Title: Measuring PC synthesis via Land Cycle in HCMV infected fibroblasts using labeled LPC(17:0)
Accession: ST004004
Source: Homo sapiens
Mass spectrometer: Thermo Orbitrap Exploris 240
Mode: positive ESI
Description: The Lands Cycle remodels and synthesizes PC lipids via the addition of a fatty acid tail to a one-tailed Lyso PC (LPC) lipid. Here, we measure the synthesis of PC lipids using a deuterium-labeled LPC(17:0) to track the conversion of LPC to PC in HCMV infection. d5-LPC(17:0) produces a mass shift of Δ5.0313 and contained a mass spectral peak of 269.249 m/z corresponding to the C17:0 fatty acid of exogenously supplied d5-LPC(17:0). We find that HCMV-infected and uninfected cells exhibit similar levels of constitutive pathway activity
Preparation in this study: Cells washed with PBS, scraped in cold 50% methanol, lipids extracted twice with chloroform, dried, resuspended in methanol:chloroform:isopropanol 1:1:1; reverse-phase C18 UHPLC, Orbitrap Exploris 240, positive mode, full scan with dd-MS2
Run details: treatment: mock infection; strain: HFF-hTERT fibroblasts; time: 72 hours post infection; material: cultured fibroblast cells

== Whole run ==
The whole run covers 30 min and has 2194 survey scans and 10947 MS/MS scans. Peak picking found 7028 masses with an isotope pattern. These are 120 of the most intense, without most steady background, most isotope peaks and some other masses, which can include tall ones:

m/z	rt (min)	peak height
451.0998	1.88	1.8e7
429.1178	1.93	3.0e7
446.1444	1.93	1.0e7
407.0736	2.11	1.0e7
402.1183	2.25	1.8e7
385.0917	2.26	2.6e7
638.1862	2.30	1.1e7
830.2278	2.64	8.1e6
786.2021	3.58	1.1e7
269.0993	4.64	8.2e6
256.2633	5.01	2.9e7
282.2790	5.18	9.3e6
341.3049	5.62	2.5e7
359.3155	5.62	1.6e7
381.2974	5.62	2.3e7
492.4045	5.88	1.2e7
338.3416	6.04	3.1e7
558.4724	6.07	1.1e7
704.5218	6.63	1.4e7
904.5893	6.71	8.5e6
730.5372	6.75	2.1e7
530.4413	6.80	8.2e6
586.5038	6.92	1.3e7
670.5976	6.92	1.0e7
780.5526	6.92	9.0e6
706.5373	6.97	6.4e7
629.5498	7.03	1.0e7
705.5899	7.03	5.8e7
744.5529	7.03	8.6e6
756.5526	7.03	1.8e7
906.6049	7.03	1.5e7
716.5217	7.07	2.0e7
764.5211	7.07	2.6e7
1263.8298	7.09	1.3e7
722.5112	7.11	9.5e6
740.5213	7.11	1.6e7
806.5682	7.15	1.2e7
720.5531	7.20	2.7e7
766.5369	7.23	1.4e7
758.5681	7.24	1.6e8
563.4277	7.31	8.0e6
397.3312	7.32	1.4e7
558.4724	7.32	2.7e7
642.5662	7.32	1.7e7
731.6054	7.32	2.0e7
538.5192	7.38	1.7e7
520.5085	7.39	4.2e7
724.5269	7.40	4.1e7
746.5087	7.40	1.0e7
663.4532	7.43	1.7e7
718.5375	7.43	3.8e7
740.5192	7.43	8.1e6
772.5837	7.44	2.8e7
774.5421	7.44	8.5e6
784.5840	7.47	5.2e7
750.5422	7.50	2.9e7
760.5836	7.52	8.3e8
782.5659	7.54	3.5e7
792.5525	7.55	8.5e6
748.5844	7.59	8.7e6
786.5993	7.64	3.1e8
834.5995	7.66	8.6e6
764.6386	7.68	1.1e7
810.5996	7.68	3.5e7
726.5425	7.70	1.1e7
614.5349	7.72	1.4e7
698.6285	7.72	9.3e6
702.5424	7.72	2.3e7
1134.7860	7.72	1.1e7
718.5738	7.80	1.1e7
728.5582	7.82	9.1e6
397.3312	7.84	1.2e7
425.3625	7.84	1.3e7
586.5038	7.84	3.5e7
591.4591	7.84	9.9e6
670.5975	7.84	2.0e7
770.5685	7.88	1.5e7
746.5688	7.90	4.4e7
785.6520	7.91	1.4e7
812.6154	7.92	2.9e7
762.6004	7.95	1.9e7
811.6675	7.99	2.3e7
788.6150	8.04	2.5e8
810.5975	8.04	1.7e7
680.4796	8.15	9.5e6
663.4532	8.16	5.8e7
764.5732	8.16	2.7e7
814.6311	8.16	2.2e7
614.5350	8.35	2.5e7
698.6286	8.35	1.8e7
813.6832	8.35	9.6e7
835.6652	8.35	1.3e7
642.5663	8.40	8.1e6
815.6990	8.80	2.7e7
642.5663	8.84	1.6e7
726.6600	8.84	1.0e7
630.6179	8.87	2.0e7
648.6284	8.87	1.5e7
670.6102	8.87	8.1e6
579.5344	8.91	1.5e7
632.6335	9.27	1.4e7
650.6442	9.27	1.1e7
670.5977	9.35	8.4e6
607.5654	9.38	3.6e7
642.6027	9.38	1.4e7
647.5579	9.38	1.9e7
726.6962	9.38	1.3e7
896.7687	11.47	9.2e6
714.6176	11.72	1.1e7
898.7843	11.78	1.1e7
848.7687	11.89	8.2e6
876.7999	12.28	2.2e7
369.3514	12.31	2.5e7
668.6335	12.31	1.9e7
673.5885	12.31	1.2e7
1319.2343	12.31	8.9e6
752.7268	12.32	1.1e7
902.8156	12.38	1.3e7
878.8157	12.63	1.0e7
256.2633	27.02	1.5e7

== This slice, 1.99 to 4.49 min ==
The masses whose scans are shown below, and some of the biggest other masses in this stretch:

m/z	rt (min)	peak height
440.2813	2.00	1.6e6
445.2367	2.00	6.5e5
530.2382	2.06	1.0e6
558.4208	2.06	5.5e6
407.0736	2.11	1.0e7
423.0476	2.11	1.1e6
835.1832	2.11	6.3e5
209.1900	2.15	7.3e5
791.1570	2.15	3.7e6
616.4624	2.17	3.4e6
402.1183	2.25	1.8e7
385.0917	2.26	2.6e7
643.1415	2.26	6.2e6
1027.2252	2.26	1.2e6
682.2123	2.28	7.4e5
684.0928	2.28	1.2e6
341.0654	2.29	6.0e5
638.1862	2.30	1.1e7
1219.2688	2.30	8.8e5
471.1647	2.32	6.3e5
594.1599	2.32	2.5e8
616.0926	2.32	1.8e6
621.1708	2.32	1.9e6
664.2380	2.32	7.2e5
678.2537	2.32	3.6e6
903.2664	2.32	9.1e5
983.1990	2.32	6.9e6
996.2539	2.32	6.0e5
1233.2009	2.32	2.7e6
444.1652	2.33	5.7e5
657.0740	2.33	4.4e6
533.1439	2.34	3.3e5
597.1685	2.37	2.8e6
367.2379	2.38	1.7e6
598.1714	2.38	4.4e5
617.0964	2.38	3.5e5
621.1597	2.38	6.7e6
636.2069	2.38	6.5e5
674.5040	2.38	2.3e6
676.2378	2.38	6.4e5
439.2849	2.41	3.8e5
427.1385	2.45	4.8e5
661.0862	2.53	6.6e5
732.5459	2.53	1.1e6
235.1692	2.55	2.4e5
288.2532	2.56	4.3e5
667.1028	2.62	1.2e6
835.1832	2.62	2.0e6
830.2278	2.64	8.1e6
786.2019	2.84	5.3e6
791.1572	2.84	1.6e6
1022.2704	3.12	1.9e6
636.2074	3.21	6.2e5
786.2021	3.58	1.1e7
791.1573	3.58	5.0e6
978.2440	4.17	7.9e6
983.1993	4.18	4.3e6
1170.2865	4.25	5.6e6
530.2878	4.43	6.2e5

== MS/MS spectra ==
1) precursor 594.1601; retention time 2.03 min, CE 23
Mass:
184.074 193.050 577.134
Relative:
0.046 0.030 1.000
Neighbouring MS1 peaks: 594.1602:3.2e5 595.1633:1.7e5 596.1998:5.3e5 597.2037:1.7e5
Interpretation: Tentative composition C30H28NO12+. (p = 0.72).
Peak assignments: m/z 577.134 C30H25O12+

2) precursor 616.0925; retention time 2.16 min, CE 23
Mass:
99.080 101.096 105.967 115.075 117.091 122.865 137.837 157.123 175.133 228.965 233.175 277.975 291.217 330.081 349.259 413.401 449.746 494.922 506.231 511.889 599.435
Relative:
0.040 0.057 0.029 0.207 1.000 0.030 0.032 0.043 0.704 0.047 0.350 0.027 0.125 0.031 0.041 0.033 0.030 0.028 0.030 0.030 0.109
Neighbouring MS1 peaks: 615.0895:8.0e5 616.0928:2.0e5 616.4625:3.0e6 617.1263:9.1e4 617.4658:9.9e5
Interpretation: Formula: undetermined. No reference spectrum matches. The spectrum may be mixed.

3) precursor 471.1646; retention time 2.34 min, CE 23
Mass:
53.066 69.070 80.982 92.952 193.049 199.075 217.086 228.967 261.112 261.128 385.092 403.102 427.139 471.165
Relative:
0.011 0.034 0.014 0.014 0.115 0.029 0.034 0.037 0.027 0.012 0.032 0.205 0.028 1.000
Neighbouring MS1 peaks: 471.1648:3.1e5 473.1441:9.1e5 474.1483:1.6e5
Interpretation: Tentative composition C25H27O9+. (p = 0.54).
Peak assignments: m/z 69.070 C5H9+; m/z 193.049 C10H9O4+; m/z 199.075 C13H11O2+; m/z 217.086 C13H13O3+; m/z 261.112 C15H17O4+; m/z 385.092 C20H17O8+; m/z 403.102 C20H19O9+; m/z 427.139 C23H23O8+; m/z 471.165 C25H27O9+ (precursor)
Structure candidates for C25H26O9 [M+H]+, most likely first: O=C1OCCCCCOC(=O)c2ccc(cc2)C(=O)OCCOCCOC(=O)c2ccc1cc2 (in silico), p=9%; CC1(C)COC(=O)c2ccc(cc2)C(=O)OCCOCCOC(=O)c2ccc(cc2)C(=O)OC1 (in silico), p=3%; none of these, p=88%

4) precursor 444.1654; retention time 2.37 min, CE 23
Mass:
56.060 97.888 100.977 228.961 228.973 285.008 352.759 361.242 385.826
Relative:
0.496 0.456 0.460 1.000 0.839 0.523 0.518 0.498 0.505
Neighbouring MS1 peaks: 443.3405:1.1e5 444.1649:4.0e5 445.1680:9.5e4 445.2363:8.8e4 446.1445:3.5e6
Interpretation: Tentative composition C23H26NO8+. Another ion of the same compound would help confirm this.

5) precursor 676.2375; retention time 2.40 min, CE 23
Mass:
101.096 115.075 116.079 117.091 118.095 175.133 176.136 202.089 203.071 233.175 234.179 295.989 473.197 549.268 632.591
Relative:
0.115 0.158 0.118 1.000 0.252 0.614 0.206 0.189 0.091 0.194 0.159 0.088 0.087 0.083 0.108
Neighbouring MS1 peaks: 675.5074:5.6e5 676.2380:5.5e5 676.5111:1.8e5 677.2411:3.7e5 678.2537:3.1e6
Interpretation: Formula: undetermined. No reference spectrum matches.

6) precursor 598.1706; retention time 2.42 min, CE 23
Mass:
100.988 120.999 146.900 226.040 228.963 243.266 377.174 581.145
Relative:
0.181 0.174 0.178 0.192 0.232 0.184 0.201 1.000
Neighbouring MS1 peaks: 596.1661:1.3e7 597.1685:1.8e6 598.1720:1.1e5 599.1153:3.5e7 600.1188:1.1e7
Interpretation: Losses from the precursor: NH3 to 581.145. Formula: undetermined. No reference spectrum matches.

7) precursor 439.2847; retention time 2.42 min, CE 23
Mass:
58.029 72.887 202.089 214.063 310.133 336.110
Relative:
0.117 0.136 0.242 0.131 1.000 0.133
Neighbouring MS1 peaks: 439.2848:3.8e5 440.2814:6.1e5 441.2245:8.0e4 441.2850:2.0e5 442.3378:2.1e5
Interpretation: Formula: undetermined. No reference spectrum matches.

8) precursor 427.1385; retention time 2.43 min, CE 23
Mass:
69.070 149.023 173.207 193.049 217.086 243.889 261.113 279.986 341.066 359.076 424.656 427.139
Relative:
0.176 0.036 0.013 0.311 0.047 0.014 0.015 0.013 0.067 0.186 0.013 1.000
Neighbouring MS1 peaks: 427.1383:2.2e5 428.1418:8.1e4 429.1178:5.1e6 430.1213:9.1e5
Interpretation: Tentative composition C23H23O8+. (p = 0.82).
Peak assignments: m/z 69.070 C5H9+; m/z 149.023 C8H5O3+; m/z 193.049 C10H9O4+; m/z 217.086 C13H13O3+; m/z 261.113 C15H17O4+; m/z 341.066 C18H13O7+; m/z 359.076 C18H15O8+; m/z 427.139 C23H23O8+ (precursor)

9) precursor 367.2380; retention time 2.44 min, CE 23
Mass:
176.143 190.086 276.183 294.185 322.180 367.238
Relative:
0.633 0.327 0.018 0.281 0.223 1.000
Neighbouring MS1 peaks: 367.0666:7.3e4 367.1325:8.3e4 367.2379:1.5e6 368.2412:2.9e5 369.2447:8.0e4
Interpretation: Putatively 2-Benzyl-2-dimethylamino-1-(4-morpholinophenyl)-1-butanone (C23H30N2O2, [M+H]+): c1(C(=O)C(CC)(Cc2ccccc2)N(C)C)ccc(N2CCOCC2)cc1.
Peak assignments: m/z 176.143 C12H18N+; m/z 190.086 C11H12NO2+; m/z 294.185 C20H24NO+; m/z 322.180 C21H24NO2+; m/z 367.238 C23H31N2O2+ (precursor)

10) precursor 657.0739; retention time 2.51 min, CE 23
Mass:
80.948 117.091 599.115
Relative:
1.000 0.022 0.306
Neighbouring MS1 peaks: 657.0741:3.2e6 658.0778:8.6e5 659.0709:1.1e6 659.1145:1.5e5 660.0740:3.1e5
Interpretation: Likely inorganic or metal-containing ion. This scan alone may not settle the call. (p = 0.78)

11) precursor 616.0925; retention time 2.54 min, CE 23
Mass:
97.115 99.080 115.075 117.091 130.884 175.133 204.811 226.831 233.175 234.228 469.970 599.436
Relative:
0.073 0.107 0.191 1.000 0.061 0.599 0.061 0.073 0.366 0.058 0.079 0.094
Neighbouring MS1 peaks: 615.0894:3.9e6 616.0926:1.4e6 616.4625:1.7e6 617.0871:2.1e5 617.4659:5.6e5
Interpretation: Formula: undetermined. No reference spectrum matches. The spectrum may be mixed.

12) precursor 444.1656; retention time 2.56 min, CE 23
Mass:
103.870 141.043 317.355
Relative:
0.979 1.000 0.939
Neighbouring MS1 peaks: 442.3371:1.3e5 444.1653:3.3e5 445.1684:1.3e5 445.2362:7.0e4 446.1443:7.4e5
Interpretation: Tentative composition C23H26NO8+. Another ion of the same compound would help confirm this.

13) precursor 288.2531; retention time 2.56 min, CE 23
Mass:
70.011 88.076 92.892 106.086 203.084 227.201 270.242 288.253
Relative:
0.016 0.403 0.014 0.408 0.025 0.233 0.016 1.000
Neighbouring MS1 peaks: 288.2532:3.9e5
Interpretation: [M+H]+ of C16H33NO3: Lauryl diethanolamide, CCCCCCCCCCCC(=O)N(CCO)CCO, or an isomer much like it. (p = 0.99). Class: Fatty Acyls.
Peak assignments: m/z 88.076 C4H10NO+; m/z 106.086 C4H12NO2+; m/z 227.201 C14H27O2+; m/z 288.253 C16H34NO3+ (precursor)
Structure candidates for C16H33NO3 [M+H]+, most likely first: Lauryl diethanolamide, CCCCCCCCCCCC(=O)N(CCO)CCO, p=16%; none of these, p=84%

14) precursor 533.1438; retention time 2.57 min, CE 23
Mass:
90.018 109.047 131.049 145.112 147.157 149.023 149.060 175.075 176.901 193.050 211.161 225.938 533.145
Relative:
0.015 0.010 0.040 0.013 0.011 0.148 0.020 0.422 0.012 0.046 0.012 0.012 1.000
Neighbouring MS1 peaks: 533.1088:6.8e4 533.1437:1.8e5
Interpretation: Ranked ion formulas (unconfirmed): C29H25O10+, score 0.79. If right, neutral C29H24O10, [M+H]+. If C29H25O10+: fragment formulas: 193.050 C10H9O4+, 175.075 C11H11O2+, 149.060 C9H9O2+, 149.023 C8H5O3+, 131.049 C9H7O+. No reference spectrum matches.

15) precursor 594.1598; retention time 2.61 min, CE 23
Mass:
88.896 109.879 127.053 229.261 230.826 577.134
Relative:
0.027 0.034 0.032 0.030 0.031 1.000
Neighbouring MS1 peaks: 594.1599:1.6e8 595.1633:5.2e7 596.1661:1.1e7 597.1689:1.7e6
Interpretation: Tentative composition C30H28NO12+. This scan alone may not settle the call. (p = 0.70).
Peak assignments: m/z 577.134 C30H25O12+

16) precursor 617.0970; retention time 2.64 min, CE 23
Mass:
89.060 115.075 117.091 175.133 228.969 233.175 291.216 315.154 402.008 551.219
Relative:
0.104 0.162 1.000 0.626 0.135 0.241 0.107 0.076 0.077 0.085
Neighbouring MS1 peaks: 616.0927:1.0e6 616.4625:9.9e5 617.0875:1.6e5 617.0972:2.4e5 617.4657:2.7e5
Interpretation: Formula: undetermined. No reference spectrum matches. The spectrum may be mixed.

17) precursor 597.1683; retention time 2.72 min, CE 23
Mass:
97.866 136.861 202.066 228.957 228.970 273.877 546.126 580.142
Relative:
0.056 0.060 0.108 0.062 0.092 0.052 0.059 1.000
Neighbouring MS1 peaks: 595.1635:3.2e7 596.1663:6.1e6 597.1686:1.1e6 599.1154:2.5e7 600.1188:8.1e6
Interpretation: Losses from the precursor: NH3 to 580.142. Formula: undetermined. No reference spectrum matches.

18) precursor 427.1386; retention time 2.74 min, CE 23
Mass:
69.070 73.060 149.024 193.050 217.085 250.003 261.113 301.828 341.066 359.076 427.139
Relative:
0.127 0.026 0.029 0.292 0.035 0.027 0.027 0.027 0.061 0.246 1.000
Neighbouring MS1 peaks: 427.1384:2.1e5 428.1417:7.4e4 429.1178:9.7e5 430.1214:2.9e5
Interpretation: Tentative composition C23H23O8+. (p = 0.83).
Peak assignments: m/z 69.070 C5H9+; m/z 149.024 C8H5O3+; m/z 193.050 C10H9O4+; m/z 217.085 C13H13O3+; m/z 341.066 C18H13O7+; m/z 359.076 C18H15O8+; m/z 427.139 C23H23O8+ (precursor)

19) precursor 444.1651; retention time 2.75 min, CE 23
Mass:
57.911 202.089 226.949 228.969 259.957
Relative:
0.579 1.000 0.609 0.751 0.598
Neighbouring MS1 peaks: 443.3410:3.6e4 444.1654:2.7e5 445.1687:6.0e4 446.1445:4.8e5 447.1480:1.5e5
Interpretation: Tentative composition C23H26NO8+. Another ion of the same compound would help confirm this. Some main peaks are unassigned, so the spectrum may be mixed.

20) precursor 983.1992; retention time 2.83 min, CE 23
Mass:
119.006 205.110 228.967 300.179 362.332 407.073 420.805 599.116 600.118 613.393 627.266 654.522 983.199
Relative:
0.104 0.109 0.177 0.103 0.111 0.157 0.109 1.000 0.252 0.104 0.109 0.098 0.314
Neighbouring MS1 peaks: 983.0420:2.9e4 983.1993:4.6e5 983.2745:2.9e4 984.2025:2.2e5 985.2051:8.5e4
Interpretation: [M+Na]+ of C50H40O20, probably O=C1OCCOC(=O)c2ccc(cc2)C(=O)OCCOC(=O)c2ccc(cc2)C(=O)OCCOC(=O)c2ccc(cc2)C(=O)OCCOC(=O)c2ccc(cc2)C(=O)OCCOC(=O)c2ccc1cc2. Another ion of the same compound would help confirm this. (p = 0.72).
Peak assignments: m/z 407.073 C20H16NaO8+; m/z 599.116 C30H24NaO12+; m/z 983.199 C50H40NaO20+ (precursor)

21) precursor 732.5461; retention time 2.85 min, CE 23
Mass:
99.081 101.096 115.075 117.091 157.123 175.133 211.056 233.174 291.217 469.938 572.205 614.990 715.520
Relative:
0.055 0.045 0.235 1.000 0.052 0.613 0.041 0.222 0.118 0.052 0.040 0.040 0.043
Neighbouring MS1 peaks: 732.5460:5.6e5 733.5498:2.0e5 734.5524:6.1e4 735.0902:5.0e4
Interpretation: [M+NH4]+ of C36H74O13, probably PPG (12), CC(O)COC(C)COC(C)COC(C)COC(C)COC(C)COC(C)COC(C)COC(C)COC(C)COC(C)COC(C)CO. (p = 0.89). Class: Organooxygen compounds.
Peak assignments: m/z 99.081 C6H11O+; m/z 101.096 C6H13O+; m/z 115.075 C6H11O2+; m/z 117.091 C6H13O2+; m/z 157.123 C9H17O2+; m/z 175.133 C9H19O3+; m/z 233.174 C12H25O4+; m/z 291.217 C15H31O5+; m/z 715.520 C36H75O13+
Structure candidates for C36H74O13 [M+NH4]+, most likely first: PPG (12), CC(O)COC(C)COC(C)COC(C)COC(C)COC(C)COC(C)COC(C)COC(C)COC(C)COC(C)COC(C)CO, p=89%; none of these, p=11%

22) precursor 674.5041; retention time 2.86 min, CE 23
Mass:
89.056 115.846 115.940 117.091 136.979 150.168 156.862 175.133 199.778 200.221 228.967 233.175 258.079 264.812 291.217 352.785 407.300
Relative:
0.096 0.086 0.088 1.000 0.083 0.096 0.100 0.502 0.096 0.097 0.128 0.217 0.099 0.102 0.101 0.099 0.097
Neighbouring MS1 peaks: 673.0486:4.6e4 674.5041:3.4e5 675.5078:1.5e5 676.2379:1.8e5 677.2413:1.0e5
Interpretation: [M+NH4]+ of C33H68O12, probably PPG (11), CC(O)COC(C)COC(C)COC(C)COC(C)COC(C)COC(C)COC(C)COC(C)COC(C)COC(C)CO. This scan alone may not settle the call. (p = 0.76).
Peak assignments: m/z 117.091 C6H13O2+; m/z 175.133 C9H19O3+; m/z 233.175 C12H25O4+; m/z 291.217 C15H31O5+
Structure candidates for C33H68O12 [M+NH4]+, most likely first: PPG (11), CC(O)COC(C)COC(C)COC(C)COC(C)COC(C)COC(C)COC(C)COC(C)COC(C)COC(C)CO, p=76%; none of these, p=24%

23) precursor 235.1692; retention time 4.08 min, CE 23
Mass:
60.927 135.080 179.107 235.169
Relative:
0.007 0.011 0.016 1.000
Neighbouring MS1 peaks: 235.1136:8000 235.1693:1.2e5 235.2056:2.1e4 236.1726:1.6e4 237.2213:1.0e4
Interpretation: The ion is C15H23O2+. (p = 0.99).
Peak assignments: m/z 135.080 C9H11O+; m/z 179.107 C11H15O2+; m/z 235.169 C15H23O2+ (precursor)

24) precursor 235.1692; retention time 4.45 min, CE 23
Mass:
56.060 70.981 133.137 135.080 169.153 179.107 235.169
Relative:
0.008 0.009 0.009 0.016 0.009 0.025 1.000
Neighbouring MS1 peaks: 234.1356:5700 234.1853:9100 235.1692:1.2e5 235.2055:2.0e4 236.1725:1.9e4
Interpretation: The ion is C15H23O2+. (p = 0.95).
Peak assignments: m/z 135.080 C9H11O+; m/z 179.107 C11H15O2+; m/z 235.169 C15H23O2+ (precursor)

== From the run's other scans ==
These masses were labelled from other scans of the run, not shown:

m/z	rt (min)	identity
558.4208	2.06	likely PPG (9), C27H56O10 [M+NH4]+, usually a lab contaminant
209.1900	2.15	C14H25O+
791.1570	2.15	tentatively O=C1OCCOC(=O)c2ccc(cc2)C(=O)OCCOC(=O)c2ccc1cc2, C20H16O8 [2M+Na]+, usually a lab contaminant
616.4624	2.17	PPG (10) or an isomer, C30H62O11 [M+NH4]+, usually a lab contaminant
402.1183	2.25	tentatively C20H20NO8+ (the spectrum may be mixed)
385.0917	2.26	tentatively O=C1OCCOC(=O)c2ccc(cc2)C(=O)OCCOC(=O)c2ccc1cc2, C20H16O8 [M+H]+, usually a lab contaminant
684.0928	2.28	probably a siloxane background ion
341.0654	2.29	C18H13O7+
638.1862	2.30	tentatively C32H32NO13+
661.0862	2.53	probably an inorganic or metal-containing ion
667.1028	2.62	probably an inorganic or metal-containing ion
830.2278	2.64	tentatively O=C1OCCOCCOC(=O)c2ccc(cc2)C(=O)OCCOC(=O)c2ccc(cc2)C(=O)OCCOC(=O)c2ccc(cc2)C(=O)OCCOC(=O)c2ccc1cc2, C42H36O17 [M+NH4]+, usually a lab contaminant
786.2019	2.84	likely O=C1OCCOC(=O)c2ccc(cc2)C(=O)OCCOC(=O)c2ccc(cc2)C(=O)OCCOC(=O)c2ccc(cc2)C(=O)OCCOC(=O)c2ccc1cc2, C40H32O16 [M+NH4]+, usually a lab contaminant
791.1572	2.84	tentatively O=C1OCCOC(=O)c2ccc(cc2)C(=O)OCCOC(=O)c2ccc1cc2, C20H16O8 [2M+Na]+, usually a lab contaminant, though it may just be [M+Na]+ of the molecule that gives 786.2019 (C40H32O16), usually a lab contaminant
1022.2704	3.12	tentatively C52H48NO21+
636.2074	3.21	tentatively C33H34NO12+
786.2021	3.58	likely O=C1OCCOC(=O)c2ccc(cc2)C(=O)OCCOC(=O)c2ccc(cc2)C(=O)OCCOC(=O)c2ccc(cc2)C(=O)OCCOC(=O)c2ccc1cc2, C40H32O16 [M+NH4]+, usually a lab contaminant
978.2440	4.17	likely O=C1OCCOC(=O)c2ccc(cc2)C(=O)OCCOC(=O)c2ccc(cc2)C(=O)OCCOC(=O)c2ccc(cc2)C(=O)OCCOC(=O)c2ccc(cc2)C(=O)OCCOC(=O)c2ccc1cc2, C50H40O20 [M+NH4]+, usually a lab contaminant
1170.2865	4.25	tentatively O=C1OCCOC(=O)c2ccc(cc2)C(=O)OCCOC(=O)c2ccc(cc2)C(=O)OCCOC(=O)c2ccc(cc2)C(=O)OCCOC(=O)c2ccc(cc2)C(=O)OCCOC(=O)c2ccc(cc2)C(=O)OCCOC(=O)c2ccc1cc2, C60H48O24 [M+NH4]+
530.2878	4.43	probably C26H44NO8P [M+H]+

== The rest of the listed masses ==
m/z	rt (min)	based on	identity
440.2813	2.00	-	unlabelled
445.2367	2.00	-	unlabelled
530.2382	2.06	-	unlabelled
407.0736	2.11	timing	probably [M+Na]+ of the molecule that gives 791.1570 (C20H16O8), usually a lab contaminant
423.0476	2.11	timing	probably [M+K]+ of the molecule that gives 791.1570 (C20H16O8), usually a lab contaminant
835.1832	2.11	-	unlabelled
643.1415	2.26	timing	probably [M+Na]+ of the molecule that gives 638.1862 (tentatively C32H28O13)
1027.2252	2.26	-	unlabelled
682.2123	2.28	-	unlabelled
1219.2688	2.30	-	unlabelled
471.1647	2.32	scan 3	tentatively C25H27O9+
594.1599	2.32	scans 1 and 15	tentatively C30H28NO12+
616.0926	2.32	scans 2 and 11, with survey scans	probably an isotope peak of 615.0894
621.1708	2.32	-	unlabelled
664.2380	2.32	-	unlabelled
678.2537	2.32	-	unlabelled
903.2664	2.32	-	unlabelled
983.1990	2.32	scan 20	likely O=C1OCCOC(=O)c2ccc(cc2)C(=O)OCCOC(=O)c2ccc(cc2)C(=O)OCCOC(=O)c2ccc(cc2)C(=O)OCCOC(=O)c2ccc(cc2)C(=O)OCCOC(=O)c2ccc1cc2, C50H40O20 [M+Na]+, usually a lab contaminant
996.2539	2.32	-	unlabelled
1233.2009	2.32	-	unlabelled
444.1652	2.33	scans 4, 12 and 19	tentatively C23H26NO8+
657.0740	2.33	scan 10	probably an inorganic or metal-containing ion
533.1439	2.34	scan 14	unlabelled
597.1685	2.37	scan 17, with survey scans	probably an isotope peak of 594.1599
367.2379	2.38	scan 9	putatively 2-Benzyl-2-dimethylamino-1-(4-morpholinophenyl)-1-butanone, C23H30N2O2 [M+H]+, usually a lab contaminant
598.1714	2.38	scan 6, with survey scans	probably an isotope peak of 594.1599
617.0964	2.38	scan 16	unlabelled
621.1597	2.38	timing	probably [M+H]+ of the molecule that gives 638.1862 (tentatively C32H28O13)
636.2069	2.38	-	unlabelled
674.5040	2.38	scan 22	likely PPG (11), C33H68O12 [M+NH4]+, usually a lab contaminant
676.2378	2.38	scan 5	unlabelled
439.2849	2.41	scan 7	unlabelled
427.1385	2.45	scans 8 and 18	tentatively C23H23O8+
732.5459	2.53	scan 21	likely PPG (12), C36H74O13 [M+NH4]+, usually a lab contaminant
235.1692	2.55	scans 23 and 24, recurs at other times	C15H23O2+ (perhaps background, or a peak's tail)
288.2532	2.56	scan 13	Lauryl diethanolamide or an isomer, C16H33NO3 [M+H]+, usually a lab contaminant
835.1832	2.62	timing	probably [M+Na]+ of the molecule that gives 830.2278 (C42H36O17), usually a lab contaminant
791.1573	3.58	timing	probably [M+Na]+ of the molecule that gives 786.2021 (C40H32O16), usually a lab contaminant
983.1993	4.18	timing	probably [M+Na]+ of the molecule that gives 978.2440 (C50H40O20), usually a lab contaminant

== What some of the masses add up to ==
- At 2.15 min, 3 masses probably come from one molecule, tentatively O=C1OCCOC(=O)c2ccc(cc2)C(=O)OCCOC(=O)c2ccc1cc2 (C20H16O8), usually a lab contaminant: 791.1570 [2M+Na]+, 407.0736 [M+Na]+ and 423.0476 [M+K]+.
- At 2.30 min, 3 masses probably come from one molecule, C32H28O13: 638.1862 [M+NH4]+, 621.1597 [M+H]+ and 643.1415 [M+Na]+.
- At 2.64 min, 2 masses probably come from one molecule, tentatively O=C1OCCOCCOC(=O)c2ccc(cc2)C(=O)OCCOC(=O)c2ccc(cc2)C(=O)OCCOC(=O)c2ccc(cc2)C(=O)OCCOC(=O)c2ccc1cc2 (C42H36O17), usually a lab contaminant: 830.2278 [M+NH4]+ and 835.1832 [M+Na]+.
- At 3.58 min, 2 masses probably come from one molecule, likely O=C1OCCOC(=O)c2ccc(cc2)C(=O)OCCOC(=O)c2ccc(cc2)C(=O)OCCOC(=O)c2ccc(cc2)C(=O)OCCOC(=O)c2ccc1cc2 (C40H32O16), usually a lab contaminant: 786.2021 [M+NH4]+ and 791.1573 [M+Na]+.
- At 4.17 min, 2 masses probably come from one molecule, likely O=C1OCCOC(=O)c2ccc(cc2)C(=O)OCCOC(=O)c2ccc(cc2)C(=O)OCCOC(=O)c2ccc(cc2)C(=O)OCCOC(=O)c2ccc(cc2)C(=O)OCCOC(=O)c2ccc1cc2 (C50H40O20), usually a lab contaminant: 978.2440 [M+NH4]+ and 983.1993 [M+Na]+.